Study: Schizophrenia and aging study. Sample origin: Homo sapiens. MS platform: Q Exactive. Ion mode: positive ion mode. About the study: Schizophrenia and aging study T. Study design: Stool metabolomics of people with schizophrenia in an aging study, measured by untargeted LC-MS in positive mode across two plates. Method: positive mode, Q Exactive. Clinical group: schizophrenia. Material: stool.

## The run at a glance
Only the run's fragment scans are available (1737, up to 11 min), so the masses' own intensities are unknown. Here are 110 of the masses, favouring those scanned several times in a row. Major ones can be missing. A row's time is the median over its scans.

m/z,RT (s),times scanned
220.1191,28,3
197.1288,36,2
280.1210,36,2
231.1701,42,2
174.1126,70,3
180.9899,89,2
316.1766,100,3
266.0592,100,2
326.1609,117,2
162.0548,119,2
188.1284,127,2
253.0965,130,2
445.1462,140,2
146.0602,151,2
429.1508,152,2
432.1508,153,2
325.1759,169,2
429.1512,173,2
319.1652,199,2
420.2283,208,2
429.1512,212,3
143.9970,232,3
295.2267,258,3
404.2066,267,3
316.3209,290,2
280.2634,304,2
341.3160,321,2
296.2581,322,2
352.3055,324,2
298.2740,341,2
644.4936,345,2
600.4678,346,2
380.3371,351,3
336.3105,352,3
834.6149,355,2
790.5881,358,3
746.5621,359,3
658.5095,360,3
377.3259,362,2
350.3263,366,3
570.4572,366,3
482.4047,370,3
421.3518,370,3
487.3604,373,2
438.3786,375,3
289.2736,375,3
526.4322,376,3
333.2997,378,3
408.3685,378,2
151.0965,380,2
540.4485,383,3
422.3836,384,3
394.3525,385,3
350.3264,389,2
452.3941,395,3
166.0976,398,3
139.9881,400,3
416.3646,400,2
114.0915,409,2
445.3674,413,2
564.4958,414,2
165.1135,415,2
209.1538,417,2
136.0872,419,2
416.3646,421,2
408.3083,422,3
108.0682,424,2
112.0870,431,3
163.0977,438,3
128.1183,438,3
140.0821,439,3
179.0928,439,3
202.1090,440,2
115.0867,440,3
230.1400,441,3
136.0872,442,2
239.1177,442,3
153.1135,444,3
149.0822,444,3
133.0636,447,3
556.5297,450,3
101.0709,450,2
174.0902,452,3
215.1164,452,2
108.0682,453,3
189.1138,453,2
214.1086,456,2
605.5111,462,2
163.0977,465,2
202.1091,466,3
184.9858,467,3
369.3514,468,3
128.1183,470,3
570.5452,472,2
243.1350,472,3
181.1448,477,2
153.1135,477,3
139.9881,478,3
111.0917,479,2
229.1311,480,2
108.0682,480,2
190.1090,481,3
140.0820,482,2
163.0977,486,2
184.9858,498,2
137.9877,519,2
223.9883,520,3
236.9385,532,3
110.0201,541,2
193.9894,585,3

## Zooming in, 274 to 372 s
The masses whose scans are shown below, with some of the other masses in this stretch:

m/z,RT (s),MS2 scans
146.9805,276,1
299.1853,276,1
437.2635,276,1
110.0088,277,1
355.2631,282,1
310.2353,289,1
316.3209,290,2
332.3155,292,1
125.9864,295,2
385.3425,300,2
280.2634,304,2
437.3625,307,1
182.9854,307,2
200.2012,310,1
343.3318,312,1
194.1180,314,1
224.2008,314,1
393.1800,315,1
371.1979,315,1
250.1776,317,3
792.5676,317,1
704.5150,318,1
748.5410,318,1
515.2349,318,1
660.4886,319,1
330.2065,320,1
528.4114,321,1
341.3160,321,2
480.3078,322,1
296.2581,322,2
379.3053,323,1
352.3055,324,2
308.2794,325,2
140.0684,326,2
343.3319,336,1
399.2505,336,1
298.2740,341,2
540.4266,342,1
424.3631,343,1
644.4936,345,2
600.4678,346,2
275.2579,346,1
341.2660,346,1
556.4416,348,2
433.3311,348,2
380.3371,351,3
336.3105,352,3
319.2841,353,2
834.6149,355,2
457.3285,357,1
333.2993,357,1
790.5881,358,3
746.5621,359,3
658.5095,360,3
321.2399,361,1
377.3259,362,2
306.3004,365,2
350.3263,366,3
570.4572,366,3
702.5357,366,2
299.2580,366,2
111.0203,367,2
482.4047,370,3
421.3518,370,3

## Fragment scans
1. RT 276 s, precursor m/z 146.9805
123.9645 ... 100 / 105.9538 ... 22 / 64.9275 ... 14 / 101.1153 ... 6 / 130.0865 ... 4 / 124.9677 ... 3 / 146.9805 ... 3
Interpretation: Reads as inorganic or metal-containing ion.

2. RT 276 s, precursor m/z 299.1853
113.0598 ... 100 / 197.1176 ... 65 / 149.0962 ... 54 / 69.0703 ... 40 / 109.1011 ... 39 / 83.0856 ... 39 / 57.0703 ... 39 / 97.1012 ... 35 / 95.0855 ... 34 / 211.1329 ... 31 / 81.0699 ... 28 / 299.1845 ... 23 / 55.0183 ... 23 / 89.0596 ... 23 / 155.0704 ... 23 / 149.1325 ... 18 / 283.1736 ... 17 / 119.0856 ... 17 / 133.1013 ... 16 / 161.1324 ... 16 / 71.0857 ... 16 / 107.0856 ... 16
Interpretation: Ion C16H27O5+, likely [M+H]+ of C16H26O5; structure open. This scan alone may not settle the call.
Peak formulas, by exact mass:
  55.0183 C3H3O+
  57.0703 C4H9+
  69.0703 C5H9+
  71.0857 C5H11+
  81.0699 C6H9+
  83.0856 C6H11+
  89.0596 C4H9O2+
  95.0855 C7H11+
  97.1012 C7H13+
  107.0856 C8H11+
  109.1011 C8H13+
  113.0598 C6H9O2+
  119.0856 C9H11+
  133.1013 C10H13+
  149.0962 C10H13O+
  149.1325 C11H17+
  155.0704 C8H11O3+
  161.1324 C12H17+
  197.1176 C11H17O3+
  211.1329 C12H19O3+ (C4H8O2 lost)
  299.1845 C16H27O5+ precursor

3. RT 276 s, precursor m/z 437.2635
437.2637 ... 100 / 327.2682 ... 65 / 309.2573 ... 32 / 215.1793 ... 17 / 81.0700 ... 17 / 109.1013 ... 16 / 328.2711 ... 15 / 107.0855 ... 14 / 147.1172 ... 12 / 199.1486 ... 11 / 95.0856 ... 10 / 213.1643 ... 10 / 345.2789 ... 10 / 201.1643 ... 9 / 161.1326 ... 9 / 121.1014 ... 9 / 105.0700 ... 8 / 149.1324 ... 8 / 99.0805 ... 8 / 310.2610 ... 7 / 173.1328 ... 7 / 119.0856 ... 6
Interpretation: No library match. Tentative formulas, best first: C25H42O2PS+ 0.10. Low-mass fragments fit 173.1328 C13H17+, 161.1326 C12H17+, 149.1324 C11H17+, 147.1172 C11H15+, 121.1014 C9H13+, 119.0856 C9H11+, 109.1013 C8H13+, 107.0855 C8H11+, 105.0700 C8H9+, 99.0805 C6H11O+, 95.0856 C7H11+, 81.0700 C6H9+.

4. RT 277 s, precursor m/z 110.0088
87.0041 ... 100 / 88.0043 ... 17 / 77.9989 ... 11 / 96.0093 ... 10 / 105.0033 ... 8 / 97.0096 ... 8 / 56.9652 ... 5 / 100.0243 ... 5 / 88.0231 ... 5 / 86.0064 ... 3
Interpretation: Reads as magnesium adduct ion (MgC3H4NO2+).

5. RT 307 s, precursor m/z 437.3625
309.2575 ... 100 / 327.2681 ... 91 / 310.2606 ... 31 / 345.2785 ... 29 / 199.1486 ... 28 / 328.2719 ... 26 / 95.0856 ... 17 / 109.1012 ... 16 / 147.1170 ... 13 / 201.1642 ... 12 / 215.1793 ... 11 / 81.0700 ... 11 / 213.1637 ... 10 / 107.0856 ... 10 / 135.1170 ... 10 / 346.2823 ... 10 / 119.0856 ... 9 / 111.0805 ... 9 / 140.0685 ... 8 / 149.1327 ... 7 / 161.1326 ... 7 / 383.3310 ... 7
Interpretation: Ion C27H49O4+, likely [M+H]+ of C27H48O4; structure open. Some main peaks are unassigned, so the spectrum may be mixed.

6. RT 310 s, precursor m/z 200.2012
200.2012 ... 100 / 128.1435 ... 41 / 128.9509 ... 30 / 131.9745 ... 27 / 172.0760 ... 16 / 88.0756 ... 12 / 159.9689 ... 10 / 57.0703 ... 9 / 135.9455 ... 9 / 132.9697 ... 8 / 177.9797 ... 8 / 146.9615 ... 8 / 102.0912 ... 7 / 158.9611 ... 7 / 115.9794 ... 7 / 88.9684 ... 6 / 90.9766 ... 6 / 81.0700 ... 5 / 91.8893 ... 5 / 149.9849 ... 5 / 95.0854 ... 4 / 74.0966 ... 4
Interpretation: Best ion formula, uncertain: C12H26NO+.

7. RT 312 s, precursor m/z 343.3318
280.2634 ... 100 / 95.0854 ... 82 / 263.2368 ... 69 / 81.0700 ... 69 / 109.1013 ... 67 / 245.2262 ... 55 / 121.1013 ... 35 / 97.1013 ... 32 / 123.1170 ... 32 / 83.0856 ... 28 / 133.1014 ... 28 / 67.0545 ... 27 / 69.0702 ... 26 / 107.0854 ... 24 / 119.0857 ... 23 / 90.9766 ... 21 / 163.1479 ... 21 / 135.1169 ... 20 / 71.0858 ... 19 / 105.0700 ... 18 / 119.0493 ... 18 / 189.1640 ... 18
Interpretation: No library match. Tentative formulas, best first: C20H43N2O2+ 0.52. The first would be C20H42N2O2 as [M+H]+. If C20H43N2O2+: fragment formulas: 280.2634 C18H34NO+, 163.1479 C12H19+, 135.1169 C10H15+, 133.1014 C10H13+, 123.1170 C9H15+, 121.1013 C9H13+, 119.0857 C9H11+, 109.1013 C8H13+, 107.0854 C8H11+, 105.0700 C8H9+, 97.1013 C7H13+, 95.0854 C7H11+, 83.0856 C6H11+, 81.0700 C6H9+, 71.0858 C5H11+, 69.0702 C5H9+, 67.0545 C5H7+.

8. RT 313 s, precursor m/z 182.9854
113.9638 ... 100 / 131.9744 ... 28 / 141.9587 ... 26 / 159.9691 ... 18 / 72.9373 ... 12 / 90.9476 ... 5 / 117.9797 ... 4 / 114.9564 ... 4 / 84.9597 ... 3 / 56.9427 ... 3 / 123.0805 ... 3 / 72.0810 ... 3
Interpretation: Reads as inorganic or metal-containing ion.

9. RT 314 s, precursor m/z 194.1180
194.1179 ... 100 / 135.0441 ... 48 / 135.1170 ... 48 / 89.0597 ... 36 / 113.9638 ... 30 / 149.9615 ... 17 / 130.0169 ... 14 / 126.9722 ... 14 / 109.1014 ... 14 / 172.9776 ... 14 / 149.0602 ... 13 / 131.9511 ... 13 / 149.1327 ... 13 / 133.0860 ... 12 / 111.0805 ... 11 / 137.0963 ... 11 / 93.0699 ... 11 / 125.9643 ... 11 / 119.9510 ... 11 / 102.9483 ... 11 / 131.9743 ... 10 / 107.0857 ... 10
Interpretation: Best ion formula, uncertain: C11H16NO2+.
Ranked candidates:
  (4-carboxyphenyl)methyl-trimethylazanium, C[N+](C)(C)Cc1ccc(C(=O)O)cc1 as [M]+ (0.14)
  1,3-Benzodioxolylbutanamine, CCC(N)Cc1ccc2c(c1)OCO2 as [M+H]+ (0.08)
  other (0.78)
Peak formulas, by exact mass:
  93.0699 C7H9+
  107.0857 C8H11+ (C3H5NO2 lost)
  109.1014 C8H13+ (C3H3NO2 lost)
  111.0805 C7H11O+ (C4H5NO lost)
  135.0441 C8H7O2+ (C3H9N lost)
  135.1170 C10H15+ (CHNO2 lost)
  137.0963 C9H13O+ (C2H3NO lost)
  149.0602 C9H9O2+ (C2H7N lost)
  194.1179 C11H16NO2+ precursor

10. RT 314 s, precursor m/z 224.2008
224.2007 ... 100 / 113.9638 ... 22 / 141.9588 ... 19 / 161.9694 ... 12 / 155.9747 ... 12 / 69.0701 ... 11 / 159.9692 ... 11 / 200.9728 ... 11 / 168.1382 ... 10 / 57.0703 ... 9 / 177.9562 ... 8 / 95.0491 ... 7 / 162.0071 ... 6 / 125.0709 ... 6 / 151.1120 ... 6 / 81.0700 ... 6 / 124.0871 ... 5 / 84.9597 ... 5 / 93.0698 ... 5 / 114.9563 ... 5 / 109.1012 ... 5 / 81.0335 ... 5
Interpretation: Ion formula C14H26NO+; adduct and structure open.

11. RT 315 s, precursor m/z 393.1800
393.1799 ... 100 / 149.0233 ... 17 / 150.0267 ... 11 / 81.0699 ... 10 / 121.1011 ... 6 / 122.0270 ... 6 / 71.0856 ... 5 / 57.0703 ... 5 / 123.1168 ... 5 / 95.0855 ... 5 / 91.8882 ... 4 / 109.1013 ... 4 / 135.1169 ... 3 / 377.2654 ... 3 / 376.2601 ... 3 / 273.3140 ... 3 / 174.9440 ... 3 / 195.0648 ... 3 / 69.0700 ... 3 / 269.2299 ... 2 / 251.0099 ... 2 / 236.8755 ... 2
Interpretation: Best ion formula, uncertain: C19H31NaO5P+. Another ion of the same compound would help confirm this.

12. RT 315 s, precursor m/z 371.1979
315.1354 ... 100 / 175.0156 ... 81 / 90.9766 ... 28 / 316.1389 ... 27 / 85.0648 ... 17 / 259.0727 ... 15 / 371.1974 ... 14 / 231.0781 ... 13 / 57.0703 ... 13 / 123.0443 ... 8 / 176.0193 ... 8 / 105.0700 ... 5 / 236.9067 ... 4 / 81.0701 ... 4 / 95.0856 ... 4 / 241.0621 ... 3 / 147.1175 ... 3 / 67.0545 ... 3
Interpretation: Best ion formula, uncertain: C19H32O5P+. Another ion of the same compound would help confirm this.
Peak formulas, by exact mass:
  57.0703 C4H9+
  85.0648 C5H9O+
  105.0700 C8H9+
  123.0443 C7H7O2+
  175.0156 C6H8O4P+
  231.0781 C10H16O4P+
  259.0727 C11H16O5P+
  315.1354 C15H24O5P+ (C4H8 lost)
  371.1974 C19H32O5P+ precursor

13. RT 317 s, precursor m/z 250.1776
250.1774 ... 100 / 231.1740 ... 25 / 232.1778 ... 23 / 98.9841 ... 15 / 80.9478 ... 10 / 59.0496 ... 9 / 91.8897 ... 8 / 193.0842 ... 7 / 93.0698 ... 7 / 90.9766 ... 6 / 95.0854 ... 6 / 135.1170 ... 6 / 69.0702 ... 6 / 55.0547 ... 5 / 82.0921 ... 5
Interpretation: Ion formula C13H25NNaO2+; adduct and structure open. Another ion of the same compound would help confirm this.

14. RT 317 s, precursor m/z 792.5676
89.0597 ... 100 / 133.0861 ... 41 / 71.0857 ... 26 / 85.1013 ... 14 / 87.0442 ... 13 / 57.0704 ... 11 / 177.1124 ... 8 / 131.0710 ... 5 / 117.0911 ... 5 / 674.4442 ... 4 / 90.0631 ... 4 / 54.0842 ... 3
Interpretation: Likely CCCCCCCCCCOCCOCCOCCOCCOCCOCCOCCOCCOCCOCCOCCOCCOCCOCCO or a close isomer (C38H78O15, [M+NH4]+). Class: Organooxygen compounds.
Peak formulas, by exact mass:
  57.0704 C4H9+
  71.0857 C5H11+
  85.1013 C6H13+
  87.0442 C4H7O2+
  89.0597 C4H9O2+
  117.0911 C6H13O2+
  131.0710 C6H11O3+
  133.0861 C6H13O3+
  177.1124 C8H17O4+

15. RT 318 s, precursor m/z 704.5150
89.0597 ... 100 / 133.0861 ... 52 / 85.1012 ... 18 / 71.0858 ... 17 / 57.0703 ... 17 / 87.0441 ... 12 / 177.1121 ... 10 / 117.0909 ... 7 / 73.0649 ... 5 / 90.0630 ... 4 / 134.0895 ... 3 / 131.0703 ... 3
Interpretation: Tentatively CCCCCCCCCCOCCOCCOCCOCCOCCOCCOCCOCCOCCOCCOCCOCCO or a related isomer (C34H70O13, [M+NH4]+). Class: Organooxygen compounds.
Peak formulas, by exact mass:
  57.0703 C4H9+
  71.0858 C5H11+
  73.0649 C4H9O+
  85.1012 C6H13+
  87.0441 C4H7O2+
  89.0597 C4H9O2+
  117.0909 C6H13O2+
  133.0861 C6H13O3+
  177.1121 C8H17O4+

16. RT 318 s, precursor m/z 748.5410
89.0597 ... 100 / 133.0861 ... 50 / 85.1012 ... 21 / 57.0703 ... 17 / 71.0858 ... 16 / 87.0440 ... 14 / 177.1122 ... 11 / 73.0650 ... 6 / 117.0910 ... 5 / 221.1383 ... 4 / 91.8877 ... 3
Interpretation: Tentatively CCCCCCCCCCOCCOCCOCCOCCOCCOCCOCCOCCOCCOCCOCCOCCOCCO or a related isomer (C36H74O14, [M+NH4]+). Class: Organooxygen compounds.
Peak formulas, by exact mass:
  57.0703 C4H9+
  71.0858 C5H11+
  73.0650 C4H9O+
  85.1012 C6H13+
  87.0440 C4H7O2+
  89.0597 C4H9O2+
  117.0910 C6H13O2+
  133.0861 C6H13O3+
  177.1122 C8H17O4+

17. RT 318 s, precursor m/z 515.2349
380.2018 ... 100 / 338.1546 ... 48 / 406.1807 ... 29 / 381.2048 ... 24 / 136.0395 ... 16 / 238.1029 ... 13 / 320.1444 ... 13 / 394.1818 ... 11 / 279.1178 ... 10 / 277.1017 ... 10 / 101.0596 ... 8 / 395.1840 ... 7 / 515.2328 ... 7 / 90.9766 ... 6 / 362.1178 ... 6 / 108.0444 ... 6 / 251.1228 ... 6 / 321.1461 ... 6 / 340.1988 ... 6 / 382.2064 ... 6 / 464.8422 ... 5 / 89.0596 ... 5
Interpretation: Ion C31H32FN2O4+, likely [M+H]+ of C31H31FN2O4; structure open.
Ranked candidates for C31H31FN2O4 [M+H]+:
  CC(C)c1c(C(=O)Nc2ccc(O)cc2)c(-c2ccccc2)c(-c2ccc(F)cc2)n1CCCCC(=O)O (in silico) (0.16)
  other (0.84)
Peak formulas, by exact mass:
  101.0596 C5H9O2+
  108.0444 C6H6NO+
  136.0395 C7H6NO2+
  238.1029 C16H13FN+
  251.1228 C18H16F+
  362.1178 C22H17FNO3+
  394.1818 C24H25FNO3+
  515.2328 C31H32FN2O4+ precursor

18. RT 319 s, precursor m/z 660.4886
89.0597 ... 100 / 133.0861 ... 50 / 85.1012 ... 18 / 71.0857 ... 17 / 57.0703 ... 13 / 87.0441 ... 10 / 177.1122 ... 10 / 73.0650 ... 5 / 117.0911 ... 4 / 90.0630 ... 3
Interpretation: Tentatively CCCCCCCCCCOCCOCCOCCOCCOCCOCCOCCOCCOCCOCCOCCO or a related isomer (C32H66O12, [M+NH4]+). Class: Organooxygen compounds.
Peak formulas, by exact mass:
  57.0703 C4H9+
  71.0857 C5H11+
  73.0650 C4H9O+
  85.1012 C6H13+
  87.0441 C4H7O2+
  89.0597 C4H9O2+
  117.0911 C6H13O2+
  133.0861 C6H13O3+
  177.1122 C8H17O4+

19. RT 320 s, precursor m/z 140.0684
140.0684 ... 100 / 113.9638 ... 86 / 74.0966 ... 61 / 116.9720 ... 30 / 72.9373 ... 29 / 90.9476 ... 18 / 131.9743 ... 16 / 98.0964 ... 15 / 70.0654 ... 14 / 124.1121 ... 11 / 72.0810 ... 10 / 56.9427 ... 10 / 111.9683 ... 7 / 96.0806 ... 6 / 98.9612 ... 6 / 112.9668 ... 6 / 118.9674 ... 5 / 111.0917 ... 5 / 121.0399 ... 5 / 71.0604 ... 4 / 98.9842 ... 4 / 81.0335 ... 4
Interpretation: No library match. No confident formula. Low-mass fragments fit 72.0810 C4H10N+, 70.0654 C4H8N+. Commonly read as 70.0654 (proline immonium), though other structures fit.

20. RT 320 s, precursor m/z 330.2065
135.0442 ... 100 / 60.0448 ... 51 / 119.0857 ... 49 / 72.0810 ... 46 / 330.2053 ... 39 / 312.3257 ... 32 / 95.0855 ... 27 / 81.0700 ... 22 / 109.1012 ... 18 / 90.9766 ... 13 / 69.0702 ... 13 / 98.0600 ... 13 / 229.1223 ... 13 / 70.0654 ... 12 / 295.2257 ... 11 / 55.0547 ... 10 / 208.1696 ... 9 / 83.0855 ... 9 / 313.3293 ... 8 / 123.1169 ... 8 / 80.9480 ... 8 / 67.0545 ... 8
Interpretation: Tentatively Piperamide-C9:1, O=C(CCCCCCC=Cc1ccc2c(c1)OCO2)N1CCCC1 or a related isomer (C20H27NO3, [M+H]+). Class: Benzodioxoles.
Ranked candidates for C20H27NO3 [M+H]+:
  Piperamide-C9:1, O=C(CCCCCCC=Cc1ccc2c(c1)OCO2)N1CCCC1 (0.40)
  Retrofractamide C, CC(C)CNC(=O)C=CCCCCC=Cc1ccc2c(c1)OCO2 (0.04)
  other (0.56)
Peak formulas, by exact mass:
  55.0547 C4H7+
  60.0448 C2H6NO+
  67.0545 C5H7+
  69.0702 C5H9+
  70.0654 C4H8N+
  72.0810 C4H10N+
  81.0700 C6H9+
  83.0855 C6H11+
  95.0855 C7H11+
  98.0600 C5H8NO+
  109.1012 C8H13+
  119.0857 C9H11+
  123.1169 C9H15+
  135.0442 C8H7O2+
  208.1696 C13H22NO+
  229.1223 C15H17O2+
  330.2053 C20H28NO3+ precursor

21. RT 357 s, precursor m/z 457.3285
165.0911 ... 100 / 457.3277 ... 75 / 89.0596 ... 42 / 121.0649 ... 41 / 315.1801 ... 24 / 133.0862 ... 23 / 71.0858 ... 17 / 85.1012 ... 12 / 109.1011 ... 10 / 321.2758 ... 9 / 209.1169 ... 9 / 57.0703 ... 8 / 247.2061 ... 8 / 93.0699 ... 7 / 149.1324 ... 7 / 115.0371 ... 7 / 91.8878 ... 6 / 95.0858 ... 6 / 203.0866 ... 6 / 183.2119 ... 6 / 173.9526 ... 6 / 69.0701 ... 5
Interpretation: Ion C27H46NaO4+, likely [M+Na]+ of C27H46O4; structure open. Class: Steroids and steroid derivatives. Another ion of the same compound would help confirm this.
Peak formulas, by exact mass:
  57.0703 C4H9+
  69.0701 C5H9+
  71.0858 C5H11+
  85.1012 C6H13+
  93.0699 C7H9+
  95.0858 C7H11+
  109.1011 C8H13+
  115.0371 C3H8NaO3+
  121.0649 C8H9O+
  149.1324 C11H17+
  165.0911 C10H13O2+
  209.1169 C12H17O3+
  247.2061 C17H27O+
  321.2758 C19H38NaO2+
  457.3277 C27H46NaO4+ precursor

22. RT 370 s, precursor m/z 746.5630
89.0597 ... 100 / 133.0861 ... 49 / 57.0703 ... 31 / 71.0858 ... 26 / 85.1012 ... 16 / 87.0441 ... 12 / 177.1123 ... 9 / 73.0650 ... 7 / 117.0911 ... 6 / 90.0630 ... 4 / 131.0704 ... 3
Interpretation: Ion C37H80NO13+, likely [M+NH4]+ of C37H76O13; structure open. Class: Organooxygen compounds.
Peak formulas, by exact mass:
  57.0703 C4H9+
  71.0858 C5H11+
  73.0650 C4H9O+
  85.1012 C6H13+
  87.0441 C4H7O2+
  89.0597 C4H9O2+
  117.0911 C6H13O2+
  133.0861 C6H13O3+
  177.1123 C8H17O4+

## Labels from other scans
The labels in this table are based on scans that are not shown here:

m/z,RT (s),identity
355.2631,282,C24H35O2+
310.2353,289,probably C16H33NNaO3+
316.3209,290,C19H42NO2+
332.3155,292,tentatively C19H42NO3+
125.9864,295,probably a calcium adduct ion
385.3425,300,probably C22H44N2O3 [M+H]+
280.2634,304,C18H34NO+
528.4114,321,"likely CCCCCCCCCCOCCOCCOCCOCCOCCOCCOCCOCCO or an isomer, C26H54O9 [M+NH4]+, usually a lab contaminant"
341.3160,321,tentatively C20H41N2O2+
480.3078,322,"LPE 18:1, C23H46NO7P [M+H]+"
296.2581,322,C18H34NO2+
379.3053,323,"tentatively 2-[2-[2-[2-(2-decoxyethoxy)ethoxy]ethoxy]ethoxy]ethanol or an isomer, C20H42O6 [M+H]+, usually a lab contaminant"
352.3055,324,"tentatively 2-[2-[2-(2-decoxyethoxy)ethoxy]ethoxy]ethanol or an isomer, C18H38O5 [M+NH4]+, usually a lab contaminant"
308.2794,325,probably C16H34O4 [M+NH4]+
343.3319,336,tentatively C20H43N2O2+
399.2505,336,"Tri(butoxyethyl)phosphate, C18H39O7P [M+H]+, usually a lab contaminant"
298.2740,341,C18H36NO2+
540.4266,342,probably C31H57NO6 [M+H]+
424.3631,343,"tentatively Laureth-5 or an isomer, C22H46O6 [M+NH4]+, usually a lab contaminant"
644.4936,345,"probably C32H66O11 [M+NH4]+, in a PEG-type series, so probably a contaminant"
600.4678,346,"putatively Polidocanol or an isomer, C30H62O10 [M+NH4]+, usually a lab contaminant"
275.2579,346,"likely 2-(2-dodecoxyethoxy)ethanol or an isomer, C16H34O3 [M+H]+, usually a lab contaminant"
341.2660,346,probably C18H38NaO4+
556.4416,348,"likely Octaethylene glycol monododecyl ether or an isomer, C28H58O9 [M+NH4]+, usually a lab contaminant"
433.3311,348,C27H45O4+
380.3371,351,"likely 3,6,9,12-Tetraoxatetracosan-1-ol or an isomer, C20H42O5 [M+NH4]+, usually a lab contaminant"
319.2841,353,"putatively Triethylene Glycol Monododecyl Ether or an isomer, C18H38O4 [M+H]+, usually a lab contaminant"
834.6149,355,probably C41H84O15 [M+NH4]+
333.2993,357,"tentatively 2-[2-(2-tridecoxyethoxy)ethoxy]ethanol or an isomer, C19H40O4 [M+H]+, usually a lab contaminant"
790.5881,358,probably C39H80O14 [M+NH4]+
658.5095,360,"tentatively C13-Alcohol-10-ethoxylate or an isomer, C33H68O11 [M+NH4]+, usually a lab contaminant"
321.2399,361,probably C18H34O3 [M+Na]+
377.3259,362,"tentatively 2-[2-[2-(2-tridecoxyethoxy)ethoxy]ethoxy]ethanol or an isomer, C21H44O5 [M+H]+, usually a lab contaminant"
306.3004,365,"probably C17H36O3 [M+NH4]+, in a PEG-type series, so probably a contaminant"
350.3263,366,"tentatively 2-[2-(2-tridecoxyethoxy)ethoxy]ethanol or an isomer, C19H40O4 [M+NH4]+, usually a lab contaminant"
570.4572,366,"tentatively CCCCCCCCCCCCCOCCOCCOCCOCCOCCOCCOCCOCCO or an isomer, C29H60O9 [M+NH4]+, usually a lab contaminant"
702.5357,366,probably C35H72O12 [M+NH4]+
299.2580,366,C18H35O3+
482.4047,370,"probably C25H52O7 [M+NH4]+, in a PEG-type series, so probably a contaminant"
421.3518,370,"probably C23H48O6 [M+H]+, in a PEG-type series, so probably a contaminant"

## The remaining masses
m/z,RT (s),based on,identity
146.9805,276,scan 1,probably an inorganic or metal-containing ion
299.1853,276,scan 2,probably C16H26O5 [M+H]+
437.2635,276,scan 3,unknown
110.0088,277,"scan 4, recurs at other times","probably a magnesium adduct ion (perhaps background, or a peak's tail)"
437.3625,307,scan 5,probably C27H48O4 [M+H]+ (the spectrum may be mixed)
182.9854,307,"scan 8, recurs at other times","probably an inorganic or metal-containing ion (perhaps background, or a peak's tail)"
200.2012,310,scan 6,tentatively C12H26NO+
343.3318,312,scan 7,unknown
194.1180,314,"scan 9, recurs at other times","tentatively C11H16NO2+ (perhaps background, or a peak's tail)"
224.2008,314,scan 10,probably C14H26NO+
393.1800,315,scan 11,tentatively C19H31NaO5P+
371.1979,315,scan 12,tentatively C19H32O5P+
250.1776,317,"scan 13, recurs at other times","probably C13H25NNaO2+ (perhaps background, or a peak's tail)"
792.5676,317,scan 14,"likely CCCCCCCCCCOCCOCCOCCOCCOCCOCCOCCOCCOCCOCCOCCOCCOCCOCCO or an isomer, C38H78O15 [M+NH4]+, usually a lab contaminant"
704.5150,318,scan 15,"tentatively CCCCCCCCCCOCCOCCOCCOCCOCCOCCOCCOCCOCCOCCOCCOCCO or an isomer, C34H70O13 [M+NH4]+, usually a lab contaminant"
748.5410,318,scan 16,"tentatively CCCCCCCCCCOCCOCCOCCOCCOCCOCCOCCOCCOCCOCCOCCOCCOCCO or an isomer, C36H74O14 [M+NH4]+, usually a lab contaminant"
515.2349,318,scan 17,probably C31H31FN2O4 [M+H]+
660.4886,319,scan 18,"tentatively CCCCCCCCCCOCCOCCOCCOCCOCCOCCOCCOCCOCCOCCOCCO or an isomer, C32H66O12 [M+NH4]+, usually a lab contaminant"
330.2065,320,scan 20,"tentatively Piperamide-C9:1 or an isomer, C20H27NO3 [M+H]+"
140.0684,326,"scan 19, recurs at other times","unknown (perhaps background, or a peak's tail)"
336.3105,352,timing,"probably [M+NH4]+ of the molecule that gives 319.2841 (putatively Triethylene Glycol Monododecyl Ether or an isomer), usually a lab contaminant"
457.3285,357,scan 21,probably C27H46O4 [M+Na]+
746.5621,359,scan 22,probably C37H76O13 [M+NH4]+
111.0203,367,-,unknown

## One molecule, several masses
- At 353 s, 2 masses probably come from one molecule, putatively Triethylene Glycol Monododecyl Ether or an isomer (C18H38O4), usually a lab contaminant: 319.2841 [M+H]+ and 336.3105 [M+NH4]+.